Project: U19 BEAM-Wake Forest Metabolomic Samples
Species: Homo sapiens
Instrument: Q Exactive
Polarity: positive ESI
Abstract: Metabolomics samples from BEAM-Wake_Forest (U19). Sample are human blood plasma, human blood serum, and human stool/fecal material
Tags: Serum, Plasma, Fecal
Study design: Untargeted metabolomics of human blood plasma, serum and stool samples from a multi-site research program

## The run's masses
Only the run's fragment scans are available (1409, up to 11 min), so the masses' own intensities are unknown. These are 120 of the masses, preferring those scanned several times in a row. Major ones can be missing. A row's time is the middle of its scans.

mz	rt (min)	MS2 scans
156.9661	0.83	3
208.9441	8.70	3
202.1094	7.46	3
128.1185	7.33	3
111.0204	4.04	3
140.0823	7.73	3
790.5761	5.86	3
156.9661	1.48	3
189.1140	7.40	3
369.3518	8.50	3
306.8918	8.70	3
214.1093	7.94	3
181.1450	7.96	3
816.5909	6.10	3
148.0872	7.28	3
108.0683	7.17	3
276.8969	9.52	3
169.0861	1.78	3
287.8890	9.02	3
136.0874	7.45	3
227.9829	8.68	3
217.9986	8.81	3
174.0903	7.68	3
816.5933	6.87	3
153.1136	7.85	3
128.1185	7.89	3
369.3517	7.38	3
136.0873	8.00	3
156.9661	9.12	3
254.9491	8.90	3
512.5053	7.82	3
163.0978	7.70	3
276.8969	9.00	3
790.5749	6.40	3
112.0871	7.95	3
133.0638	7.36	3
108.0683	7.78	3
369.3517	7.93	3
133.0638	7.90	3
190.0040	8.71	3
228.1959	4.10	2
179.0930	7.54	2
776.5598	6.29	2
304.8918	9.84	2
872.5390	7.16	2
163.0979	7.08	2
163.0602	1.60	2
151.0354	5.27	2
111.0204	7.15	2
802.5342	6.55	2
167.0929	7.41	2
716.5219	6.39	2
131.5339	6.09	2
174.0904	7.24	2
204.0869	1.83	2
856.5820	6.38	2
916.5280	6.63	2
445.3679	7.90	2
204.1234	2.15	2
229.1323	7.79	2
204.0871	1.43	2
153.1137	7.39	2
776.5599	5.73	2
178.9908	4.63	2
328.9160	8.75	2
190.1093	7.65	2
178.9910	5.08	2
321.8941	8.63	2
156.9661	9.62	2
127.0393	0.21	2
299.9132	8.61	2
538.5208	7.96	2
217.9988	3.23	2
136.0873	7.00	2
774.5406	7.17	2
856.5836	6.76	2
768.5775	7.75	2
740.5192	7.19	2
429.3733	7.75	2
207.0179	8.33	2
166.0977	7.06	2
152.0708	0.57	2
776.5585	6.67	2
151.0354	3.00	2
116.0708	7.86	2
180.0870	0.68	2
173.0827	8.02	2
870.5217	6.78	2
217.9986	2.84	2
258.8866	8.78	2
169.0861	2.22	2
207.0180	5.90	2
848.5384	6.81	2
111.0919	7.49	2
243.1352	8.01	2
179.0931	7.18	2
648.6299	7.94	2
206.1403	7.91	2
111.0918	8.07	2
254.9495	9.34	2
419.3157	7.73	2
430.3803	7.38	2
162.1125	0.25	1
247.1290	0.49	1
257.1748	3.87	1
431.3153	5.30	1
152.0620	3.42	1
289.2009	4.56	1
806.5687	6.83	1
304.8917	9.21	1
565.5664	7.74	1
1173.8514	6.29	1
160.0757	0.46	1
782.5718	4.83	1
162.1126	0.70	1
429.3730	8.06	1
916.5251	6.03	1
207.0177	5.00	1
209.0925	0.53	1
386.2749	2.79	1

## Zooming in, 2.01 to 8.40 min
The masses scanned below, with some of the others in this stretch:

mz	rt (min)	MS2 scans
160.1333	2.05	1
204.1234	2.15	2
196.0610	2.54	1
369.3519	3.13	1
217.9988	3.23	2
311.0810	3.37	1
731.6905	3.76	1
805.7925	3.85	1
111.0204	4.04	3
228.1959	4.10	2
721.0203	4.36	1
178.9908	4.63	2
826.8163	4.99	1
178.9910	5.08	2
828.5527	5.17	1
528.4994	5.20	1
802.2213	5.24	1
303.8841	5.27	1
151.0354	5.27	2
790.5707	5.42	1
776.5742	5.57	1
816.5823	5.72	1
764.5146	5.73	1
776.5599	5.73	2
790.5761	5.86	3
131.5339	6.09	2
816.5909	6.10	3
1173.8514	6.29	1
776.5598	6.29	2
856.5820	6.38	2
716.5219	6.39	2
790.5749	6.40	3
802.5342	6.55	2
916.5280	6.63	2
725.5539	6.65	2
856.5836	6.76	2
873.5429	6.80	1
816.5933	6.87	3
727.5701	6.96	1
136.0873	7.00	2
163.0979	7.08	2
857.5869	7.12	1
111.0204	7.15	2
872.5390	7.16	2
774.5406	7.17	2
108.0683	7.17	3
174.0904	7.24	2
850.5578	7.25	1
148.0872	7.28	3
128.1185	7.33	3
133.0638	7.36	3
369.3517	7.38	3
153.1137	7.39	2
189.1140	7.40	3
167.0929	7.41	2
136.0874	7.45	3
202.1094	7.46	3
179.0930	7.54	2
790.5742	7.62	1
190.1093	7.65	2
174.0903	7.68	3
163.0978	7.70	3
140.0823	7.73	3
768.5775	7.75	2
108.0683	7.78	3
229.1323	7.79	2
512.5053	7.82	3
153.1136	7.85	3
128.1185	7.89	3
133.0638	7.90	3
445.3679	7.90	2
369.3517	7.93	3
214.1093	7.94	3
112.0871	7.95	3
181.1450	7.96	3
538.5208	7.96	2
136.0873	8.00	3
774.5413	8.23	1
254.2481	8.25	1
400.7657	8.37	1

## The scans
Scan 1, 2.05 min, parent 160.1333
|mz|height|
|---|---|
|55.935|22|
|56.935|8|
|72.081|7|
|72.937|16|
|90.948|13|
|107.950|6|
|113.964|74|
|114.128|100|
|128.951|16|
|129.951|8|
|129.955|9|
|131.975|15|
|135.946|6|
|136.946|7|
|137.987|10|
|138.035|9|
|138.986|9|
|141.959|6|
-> The ion is C8H18NO2+. Much of the strong signal is not assigned to this ion.

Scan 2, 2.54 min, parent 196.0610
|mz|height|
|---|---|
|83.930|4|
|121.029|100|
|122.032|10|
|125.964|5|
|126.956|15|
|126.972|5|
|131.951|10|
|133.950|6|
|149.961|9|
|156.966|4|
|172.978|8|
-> Tentative composition C9H10NO4+.
Annotated peaks:
  121.029: C7H5O2+ loss of C2H5NO2

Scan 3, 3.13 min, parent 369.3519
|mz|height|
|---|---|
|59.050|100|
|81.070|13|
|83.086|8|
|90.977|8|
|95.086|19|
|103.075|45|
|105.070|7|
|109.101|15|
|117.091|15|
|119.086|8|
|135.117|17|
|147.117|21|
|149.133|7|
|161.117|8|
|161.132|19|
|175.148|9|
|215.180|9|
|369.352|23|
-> Tentative composition C27H45+. Much of the strong signal is not assigned to this ion.

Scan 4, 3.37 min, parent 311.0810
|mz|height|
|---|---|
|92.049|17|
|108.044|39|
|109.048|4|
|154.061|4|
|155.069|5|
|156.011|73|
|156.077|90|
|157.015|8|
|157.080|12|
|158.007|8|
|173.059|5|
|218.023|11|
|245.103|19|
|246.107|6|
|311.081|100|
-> Likely Sulfadimethoxine, COc1cc(NS(=O)(=O)c2ccc(N)cc2)nc(OC)n1 (C12H14N4O4S, [M+H]+). Likely class: Benzene and substituted derivatives.
Candidates for C12H14N4O4S [M+H]+, with the chance of each:
  Sulfadimethoxine, COc1cc(NS(=O)(=O)c2ccc(N)cc2)nc(OC)n1: 79%
  sulphamoprine, COc1cc(OC)nc(NS(=O)(=O)c2ccc(N)cc2)n1: 9%
  Sulfadoxine, COc1ncnc(NS(=O)(=O)c2ccc(N)cc2)c1OC: 5%
  other: 7%
Annotated peaks:
  92.049: C6H6N+ from *c1ccc(N)cc1
  108.044: C6H6NO+
  154.061: C6H8N3O2+ from *Nc1cc(OC)nc(OC)n1
  156.011: C6H6NO2S+ from *S(=O)(=O)c1ccc(N)cc1
  156.077: C6H10N3O2+ from *Nc1cc(OC)nc(OC)n1
  218.023: C6H8N3O4S+ from *S(=O)(=O)Nc1cc(OC)nc(OC)n1
  245.103: C12H13N4O2+ loss of H2O2S
  311.081: C12H15N4O4S+ precursor

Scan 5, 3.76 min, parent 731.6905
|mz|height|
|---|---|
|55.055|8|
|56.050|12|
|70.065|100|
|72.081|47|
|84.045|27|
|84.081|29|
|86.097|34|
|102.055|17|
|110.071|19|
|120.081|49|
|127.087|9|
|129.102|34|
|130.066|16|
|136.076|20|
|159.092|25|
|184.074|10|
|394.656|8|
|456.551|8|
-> Low-mass fragments fit 159.092 C10H11N2+, 136.076 C8H10NO+, 130.066 C9H8N+, 129.102 C6H13N2O+, 127.087 C6H11N2O+, 120.081 C8H10N+, 110.071 C5H8N3+, 102.055 C4H8NO2+, 86.097 C5H12N+, 84.081 C5H10N+, 84.045 C4H6NO+, 72.081 C4H10N+, 70.065 C4H8N+, 56.050 C3H6N+, 55.055 C4H7+. Possible markers: 159.092 (tryptophan immonium), 136.076 (tyrosine immonium), 130.066 (indole methylene).

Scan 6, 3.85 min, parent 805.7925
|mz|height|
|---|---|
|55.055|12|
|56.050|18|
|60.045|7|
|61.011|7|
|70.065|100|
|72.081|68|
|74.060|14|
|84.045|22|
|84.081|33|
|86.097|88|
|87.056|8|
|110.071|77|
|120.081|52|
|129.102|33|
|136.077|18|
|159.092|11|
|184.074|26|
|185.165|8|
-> Low-mass fragments fit 159.092 C10H11N2+, 129.102 C6H13N2O+, 120.081 C8H10N+, 110.071 C5H8N3+, 87.056 C3H7N2O+, 86.097 C5H12N+, 84.081 C5H10N+, 84.045 C4H6NO+, 74.060 C3H8NO+, 72.081 C4H10N+, 70.065 C4H8N+, 56.050 C3H6N+. Possible markers: 120.081 (phenylalanine immonium), 110.071 (histidine immonium), 84.081 (lysine or pipecolate immonium).

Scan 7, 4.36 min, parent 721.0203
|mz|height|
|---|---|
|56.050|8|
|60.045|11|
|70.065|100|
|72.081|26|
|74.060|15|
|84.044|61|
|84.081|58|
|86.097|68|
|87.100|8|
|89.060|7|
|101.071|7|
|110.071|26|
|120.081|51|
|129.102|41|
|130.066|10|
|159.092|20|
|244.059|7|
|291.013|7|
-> Low-mass fragments fit 159.092 C10H11N2+, 130.066 C9H8N+, 129.102 C6H13N2O+, 120.081 C8H10N+, 110.071 C5H8N3+, 101.071 C4H9N2O+, 89.060 C4H9O2+, 86.097 C5H12N+, 84.081 C5H10N+, 84.044 C4H6NO+, 74.060 C3H8NO+, 72.081 C4H10N+, 70.065 C4H8N+, 60.045 C2H6NO+, 56.050 C3H6N+. Possible markers: 159.092 (tryptophan immonium), 120.081 (phenylalanine immonium), 110.071 (histidine immonium).

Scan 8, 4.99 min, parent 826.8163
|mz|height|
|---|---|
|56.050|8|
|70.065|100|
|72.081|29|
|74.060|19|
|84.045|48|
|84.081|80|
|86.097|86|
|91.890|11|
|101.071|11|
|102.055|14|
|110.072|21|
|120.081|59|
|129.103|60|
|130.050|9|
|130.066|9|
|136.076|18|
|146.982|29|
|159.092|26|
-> Low-mass fragments fit 159.092 C10H11N2+, 136.076 C8H10NO+, 130.066 C9H8N+, 130.050 C5H8NO3+, 129.103 C6H13N2O+, 120.081 C8H10N+, 110.072 C5H8N3+, 102.055 C4H8NO2+, 101.071 C4H9N2O+, 86.097 C5H12N+, 84.081 C5H10N+, 84.045 C4H6NO+, 74.060 C3H8NO+, 72.081 C4H10N+, 70.065 C4H8N+, 56.050 C3H6N+. Possible markers: 159.092 (tryptophan immonium), 136.076 (tyrosine immonium), 120.081 (phenylalanine immonium).

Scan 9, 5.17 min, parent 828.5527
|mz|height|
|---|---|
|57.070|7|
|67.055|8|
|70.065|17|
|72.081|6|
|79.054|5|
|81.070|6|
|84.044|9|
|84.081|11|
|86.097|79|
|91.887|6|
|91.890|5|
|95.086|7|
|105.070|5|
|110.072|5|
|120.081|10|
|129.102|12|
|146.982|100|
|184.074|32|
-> Tentatively the lipid PC 38:6 (C46H80NO8P, [M+Na]+).
Annotated peaks:
  57.070: C4H9+
  67.055: C5H7+
  70.065: C4H8N+
  72.081: C4H10N+
  79.054: C6H7+
  81.070: C6H9+
  84.044: C4H6NO+
  84.081: C5H10N+
  86.097: C5H12N+
  95.086: C7H11+
  105.070: C8H9+
  120.081: C8H10N+
  146.982: C2H5NaO4P+

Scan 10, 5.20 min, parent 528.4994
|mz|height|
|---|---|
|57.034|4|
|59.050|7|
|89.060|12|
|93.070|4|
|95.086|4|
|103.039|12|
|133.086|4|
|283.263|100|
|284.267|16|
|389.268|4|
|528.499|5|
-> Formula candidates: C32H66NO4+, score 0.79. Under C32H66NO4+: fragments: 283.263 C18H35O2+, 103.039 C4H7O3+, 95.086 C7H11+, 93.070 C7H9+, 59.050 C3H7O+, 57.034 C3H5O+.

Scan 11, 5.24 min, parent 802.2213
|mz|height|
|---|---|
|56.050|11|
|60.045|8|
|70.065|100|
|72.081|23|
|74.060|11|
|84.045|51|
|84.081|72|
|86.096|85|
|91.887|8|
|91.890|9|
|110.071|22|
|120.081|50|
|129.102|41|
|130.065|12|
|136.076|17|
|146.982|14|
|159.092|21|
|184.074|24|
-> Low-mass fragments fit 159.092 C10H11N2+, 136.076 C8H10NO+, 130.065 C9H8N+, 129.102 C6H13N2O+, 120.081 C8H10N+, 110.071 C5H8N3+, 86.096 C5H12N+, 84.081 C5H10N+, 84.045 C4H6NO+, 74.060 C3H8NO+, 72.081 C4H10N+, 70.065 C4H8N+, 60.045 C2H6NO+, 56.050 C3H6N+. Possible markers: 159.092 (tryptophan immonium), 136.076 (tyrosine immonium), 120.081 (phenylalanine immonium).

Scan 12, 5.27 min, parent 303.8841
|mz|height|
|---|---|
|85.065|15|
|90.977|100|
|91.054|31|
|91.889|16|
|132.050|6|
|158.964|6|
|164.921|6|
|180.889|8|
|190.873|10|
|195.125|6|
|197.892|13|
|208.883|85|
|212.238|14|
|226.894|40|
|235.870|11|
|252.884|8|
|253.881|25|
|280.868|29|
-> Reads as inorganic or metal-containing ion.

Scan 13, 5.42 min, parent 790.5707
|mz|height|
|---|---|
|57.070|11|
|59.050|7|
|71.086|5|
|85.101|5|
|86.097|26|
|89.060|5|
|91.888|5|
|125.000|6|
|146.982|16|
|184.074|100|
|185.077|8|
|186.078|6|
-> Tentative composition C44H82NNaO7P+.
Annotated peaks:
  57.070: C4H9+
  59.050: C3H7O+
  71.086: C5H11+
  85.101: C6H13+
  86.097: C5H12N+
  146.982: C2H5NaO4P+

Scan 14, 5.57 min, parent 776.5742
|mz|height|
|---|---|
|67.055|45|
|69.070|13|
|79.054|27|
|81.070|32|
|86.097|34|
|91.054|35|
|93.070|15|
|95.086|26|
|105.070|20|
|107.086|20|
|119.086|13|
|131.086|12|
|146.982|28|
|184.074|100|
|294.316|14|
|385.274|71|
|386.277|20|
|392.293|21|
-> Low-mass fragments fit 131.086 C10H11+, 119.086 C9H11+, 107.086 C8H11+, 105.070 C8H9+, 95.086 C7H11+, 93.070 C7H9+, 91.054 C7H7+, 86.097 C5H12N+, 81.070 C6H9+, 79.054 C6H7+, 69.070 C5H9+, 67.055 C5H7+. Possible markers: 91.054 (benzyl or tropylium).

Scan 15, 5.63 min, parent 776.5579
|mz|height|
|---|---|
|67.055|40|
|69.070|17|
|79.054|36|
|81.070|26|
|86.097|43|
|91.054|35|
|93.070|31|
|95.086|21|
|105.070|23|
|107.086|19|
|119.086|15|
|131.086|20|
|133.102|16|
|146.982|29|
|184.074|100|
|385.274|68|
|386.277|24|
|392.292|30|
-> Tentative composition C45H79NO7P+.
Annotated peaks:
  67.055: C5H7+
  69.070: C5H9+
  79.054: C6H7+
  81.070: C6H9+
  86.097: C5H12N+
  91.054: C7H7+
  93.070: C7H9+
  95.086: C7H11+
  105.070: C8H9+
  107.086: C8H11+
  119.086: C9H11+
  131.086: C10H11+
  133.102: C10H13+
  184.074: C5H15NO4P+
  385.274: C25H37O3+
  392.292: C20H43NO4P+

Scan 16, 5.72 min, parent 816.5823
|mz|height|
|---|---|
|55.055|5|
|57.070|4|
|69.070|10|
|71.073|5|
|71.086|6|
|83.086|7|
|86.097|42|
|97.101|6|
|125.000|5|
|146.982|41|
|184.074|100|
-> Low-mass fragments fit 97.101 C7H13+, 86.097 C5H12N+, 83.086 C6H11+, 71.086 C5H11+, 69.070 C5H9+, 55.055 C4H7+.

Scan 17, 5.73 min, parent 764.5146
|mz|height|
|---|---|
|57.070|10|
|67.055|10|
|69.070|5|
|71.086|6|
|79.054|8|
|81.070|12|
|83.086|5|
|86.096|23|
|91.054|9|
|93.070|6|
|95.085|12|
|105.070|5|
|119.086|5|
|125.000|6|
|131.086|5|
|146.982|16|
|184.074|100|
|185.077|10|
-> Low-mass fragments fit 119.086 C9H11+, 105.070 C8H9+, 95.085 C7H11+, 93.070 C7H9+, 91.054 C7H7+, 86.096 C5H12N+, 83.086 C6H11+, 81.070 C6H9+, 79.054 C6H7+, 71.086 C5H11+, 67.055 C5H7+, 57.070 C4H9+.

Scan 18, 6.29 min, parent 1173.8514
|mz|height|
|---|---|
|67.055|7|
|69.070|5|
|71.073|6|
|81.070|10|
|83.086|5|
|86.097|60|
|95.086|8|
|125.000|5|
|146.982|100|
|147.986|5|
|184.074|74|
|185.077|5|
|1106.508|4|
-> Low-mass fragments fit 95.086 C7H11+, 86.097 C5H12N+, 81.070 C6H9+, 67.055 C5H7+.

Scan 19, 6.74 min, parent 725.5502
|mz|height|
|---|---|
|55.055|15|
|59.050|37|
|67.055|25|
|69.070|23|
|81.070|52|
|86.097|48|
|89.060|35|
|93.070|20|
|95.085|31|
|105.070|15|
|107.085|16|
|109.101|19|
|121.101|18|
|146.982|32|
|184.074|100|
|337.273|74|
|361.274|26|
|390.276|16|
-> Low-mass fragments fit 121.101 C9H13+, 109.101 C8H13+, 107.085 C8H11+, 105.070 C8H9+, 95.085 C7H11+, 93.070 C7H9+, 89.060 C4H9O2+, 86.097 C5H12N+, 81.070 C6H9+, 69.070 C5H9+, 67.055 C5H7+, 59.050 C3H7O+, 55.055 C4H7+. Possible markers: 89.060 (polyethylene glycol unit).

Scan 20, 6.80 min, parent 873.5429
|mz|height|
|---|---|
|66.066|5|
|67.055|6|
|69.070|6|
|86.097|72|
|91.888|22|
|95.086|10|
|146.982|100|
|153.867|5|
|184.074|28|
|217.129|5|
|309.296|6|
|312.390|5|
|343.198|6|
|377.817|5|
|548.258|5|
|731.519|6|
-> Low-mass fragments fit 95.086 C7H11+, 86.097 C5H12N+, 69.070 C5H9+, 67.055 C5H7+.

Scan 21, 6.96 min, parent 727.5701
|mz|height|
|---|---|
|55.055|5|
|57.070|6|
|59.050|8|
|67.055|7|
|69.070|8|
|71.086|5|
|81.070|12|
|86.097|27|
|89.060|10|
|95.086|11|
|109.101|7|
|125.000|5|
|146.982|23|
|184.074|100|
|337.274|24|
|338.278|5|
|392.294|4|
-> Tentative composition C39H81N2NaO6P+.
Annotated peaks:
  55.055: C4H7+
  57.070: C4H9+
  59.050: C3H7O+
  67.055: C5H7+
  69.070: C5H9+
  71.086: C5H11+
  81.070: C6H9+
  86.097: C5H12N+
  95.086: C7H11+
  109.101: C8H13+
  146.982: C2H5NaO4P+

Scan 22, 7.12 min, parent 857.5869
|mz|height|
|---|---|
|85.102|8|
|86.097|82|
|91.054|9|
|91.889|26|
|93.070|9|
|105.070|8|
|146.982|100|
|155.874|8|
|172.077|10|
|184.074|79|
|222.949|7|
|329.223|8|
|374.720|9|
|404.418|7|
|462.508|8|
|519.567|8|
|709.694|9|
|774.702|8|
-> Likely the lipid PC 40:6 (C48H84NO8P, [M+Na]+). The selected precursor is its M+1 isotope peak.

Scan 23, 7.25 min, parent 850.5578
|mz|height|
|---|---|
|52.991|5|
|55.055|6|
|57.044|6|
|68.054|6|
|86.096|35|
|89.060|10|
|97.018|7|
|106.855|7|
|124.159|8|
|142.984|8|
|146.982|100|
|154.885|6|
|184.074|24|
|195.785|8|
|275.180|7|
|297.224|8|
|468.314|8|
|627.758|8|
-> Low-mass fragments fit 89.060 C4H9O2+, 86.096 C5H12N+, 55.055 C4H7+.

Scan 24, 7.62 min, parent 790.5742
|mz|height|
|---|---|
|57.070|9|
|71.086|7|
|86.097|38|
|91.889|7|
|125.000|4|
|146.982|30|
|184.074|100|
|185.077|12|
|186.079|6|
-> Tentative composition C44H82NNaO7P+.
Annotated peaks:
  57.070: C4H9+
  71.086: C5H11+
  86.097: C5H12N+
  146.982: C2H5NaO4P+

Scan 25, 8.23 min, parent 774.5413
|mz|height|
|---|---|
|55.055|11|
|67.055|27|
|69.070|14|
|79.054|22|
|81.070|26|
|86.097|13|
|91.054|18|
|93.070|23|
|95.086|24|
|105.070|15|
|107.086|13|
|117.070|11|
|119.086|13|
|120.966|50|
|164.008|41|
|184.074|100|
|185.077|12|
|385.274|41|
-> The ion is C45H77NO7P+. Likely class: Glycerophospholipids. A better scan would help confirm this.
Annotated peaks:
  55.055: C4H7+
  67.055: C5H7+
  69.070: C5H9+
  79.054: C6H7+
  81.070: C6H9+
  86.097: C5H12N+
  91.054: C7H7+
  93.070: C7H9+
  95.086: C7H11+
  105.070: C8H9+
  107.086: C8H11+
  117.070: C9H9+
  119.086: C9H11+
  184.074: C5H15NO4P+
  385.274: C25H37O3+

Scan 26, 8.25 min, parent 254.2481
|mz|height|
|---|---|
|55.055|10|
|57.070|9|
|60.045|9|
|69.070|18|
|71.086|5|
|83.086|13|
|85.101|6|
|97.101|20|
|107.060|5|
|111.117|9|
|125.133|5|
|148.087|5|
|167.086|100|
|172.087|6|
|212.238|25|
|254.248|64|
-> The ion is C16H32NO+.

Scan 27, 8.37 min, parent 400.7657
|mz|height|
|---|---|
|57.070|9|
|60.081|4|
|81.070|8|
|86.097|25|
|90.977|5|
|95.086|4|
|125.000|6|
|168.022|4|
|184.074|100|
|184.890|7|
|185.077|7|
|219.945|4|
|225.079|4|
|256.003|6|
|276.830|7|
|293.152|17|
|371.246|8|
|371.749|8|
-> Low-mass fragments fit 86.097 C5H12N+, 81.070 C6H9+, 57.070 C4H9+.

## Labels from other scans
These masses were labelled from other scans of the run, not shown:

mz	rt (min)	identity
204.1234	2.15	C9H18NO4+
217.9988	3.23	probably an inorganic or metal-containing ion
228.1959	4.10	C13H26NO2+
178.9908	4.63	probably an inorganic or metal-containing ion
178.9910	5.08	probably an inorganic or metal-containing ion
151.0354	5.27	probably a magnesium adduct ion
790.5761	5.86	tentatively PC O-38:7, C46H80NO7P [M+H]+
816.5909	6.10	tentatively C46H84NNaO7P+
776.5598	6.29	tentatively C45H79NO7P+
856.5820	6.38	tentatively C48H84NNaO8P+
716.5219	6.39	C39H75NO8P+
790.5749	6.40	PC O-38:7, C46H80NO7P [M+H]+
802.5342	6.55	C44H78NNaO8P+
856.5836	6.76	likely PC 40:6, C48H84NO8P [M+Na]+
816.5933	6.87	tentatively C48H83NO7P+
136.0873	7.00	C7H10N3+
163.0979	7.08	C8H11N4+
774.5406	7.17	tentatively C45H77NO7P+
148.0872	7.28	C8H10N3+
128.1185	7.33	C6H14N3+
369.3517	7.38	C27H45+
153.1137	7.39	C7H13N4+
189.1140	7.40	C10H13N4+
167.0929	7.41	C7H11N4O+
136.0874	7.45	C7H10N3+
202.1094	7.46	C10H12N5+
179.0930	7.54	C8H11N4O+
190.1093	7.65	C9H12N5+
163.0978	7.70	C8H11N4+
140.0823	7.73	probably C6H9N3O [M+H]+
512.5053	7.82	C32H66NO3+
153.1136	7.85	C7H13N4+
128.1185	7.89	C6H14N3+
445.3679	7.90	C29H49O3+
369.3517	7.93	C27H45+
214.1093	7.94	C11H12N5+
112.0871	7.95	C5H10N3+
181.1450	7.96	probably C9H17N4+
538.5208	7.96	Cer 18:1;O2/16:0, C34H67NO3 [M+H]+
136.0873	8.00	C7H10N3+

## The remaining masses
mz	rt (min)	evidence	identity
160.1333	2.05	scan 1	probably C8H18NO2+ (the spectrum may be mixed)
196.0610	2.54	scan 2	tentatively C9H10NO4+
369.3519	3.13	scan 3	tentatively C27H45+ (the spectrum may be mixed)
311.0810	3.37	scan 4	likely Sulfadimethoxine, C12H14N4O4S [M+H]+, often an added standard
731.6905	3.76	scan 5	not assigned
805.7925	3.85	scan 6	not assigned
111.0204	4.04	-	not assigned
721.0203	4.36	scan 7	not assigned
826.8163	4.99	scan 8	not assigned
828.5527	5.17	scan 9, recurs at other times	tentatively PC 38:6, C46H80NO8P [M+Na]+ (perhaps background, or a peak's tail)
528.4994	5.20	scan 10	not assigned
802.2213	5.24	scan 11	not assigned
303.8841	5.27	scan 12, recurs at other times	probably an inorganic or metal-containing ion (perhaps background, or a peak's tail)
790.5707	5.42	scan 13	tentatively C44H82NNaO7P+
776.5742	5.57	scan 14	not assigned
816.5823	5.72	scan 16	not assigned
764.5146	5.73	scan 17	not assigned
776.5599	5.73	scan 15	tentatively C45H79NO7P+
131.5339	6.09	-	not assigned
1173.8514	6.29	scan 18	not assigned
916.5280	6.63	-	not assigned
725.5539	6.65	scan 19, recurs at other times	not assigned (perhaps background, or a peak's tail)
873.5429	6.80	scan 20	not assigned
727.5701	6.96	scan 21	tentatively C39H81N2NaO6P+
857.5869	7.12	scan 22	perhaps an isotope peak of C48H84NNaO8P+
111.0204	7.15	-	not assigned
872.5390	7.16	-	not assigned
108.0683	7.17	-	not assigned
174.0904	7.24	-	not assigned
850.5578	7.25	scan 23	not assigned
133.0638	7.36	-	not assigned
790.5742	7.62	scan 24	tentatively C44H82NNaO7P+
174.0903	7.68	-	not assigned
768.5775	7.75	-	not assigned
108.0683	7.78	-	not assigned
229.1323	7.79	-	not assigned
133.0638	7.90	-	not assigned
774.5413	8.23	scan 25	probably C45H77NO7P+
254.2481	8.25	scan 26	probably C16H32NO+
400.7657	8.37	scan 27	not assigned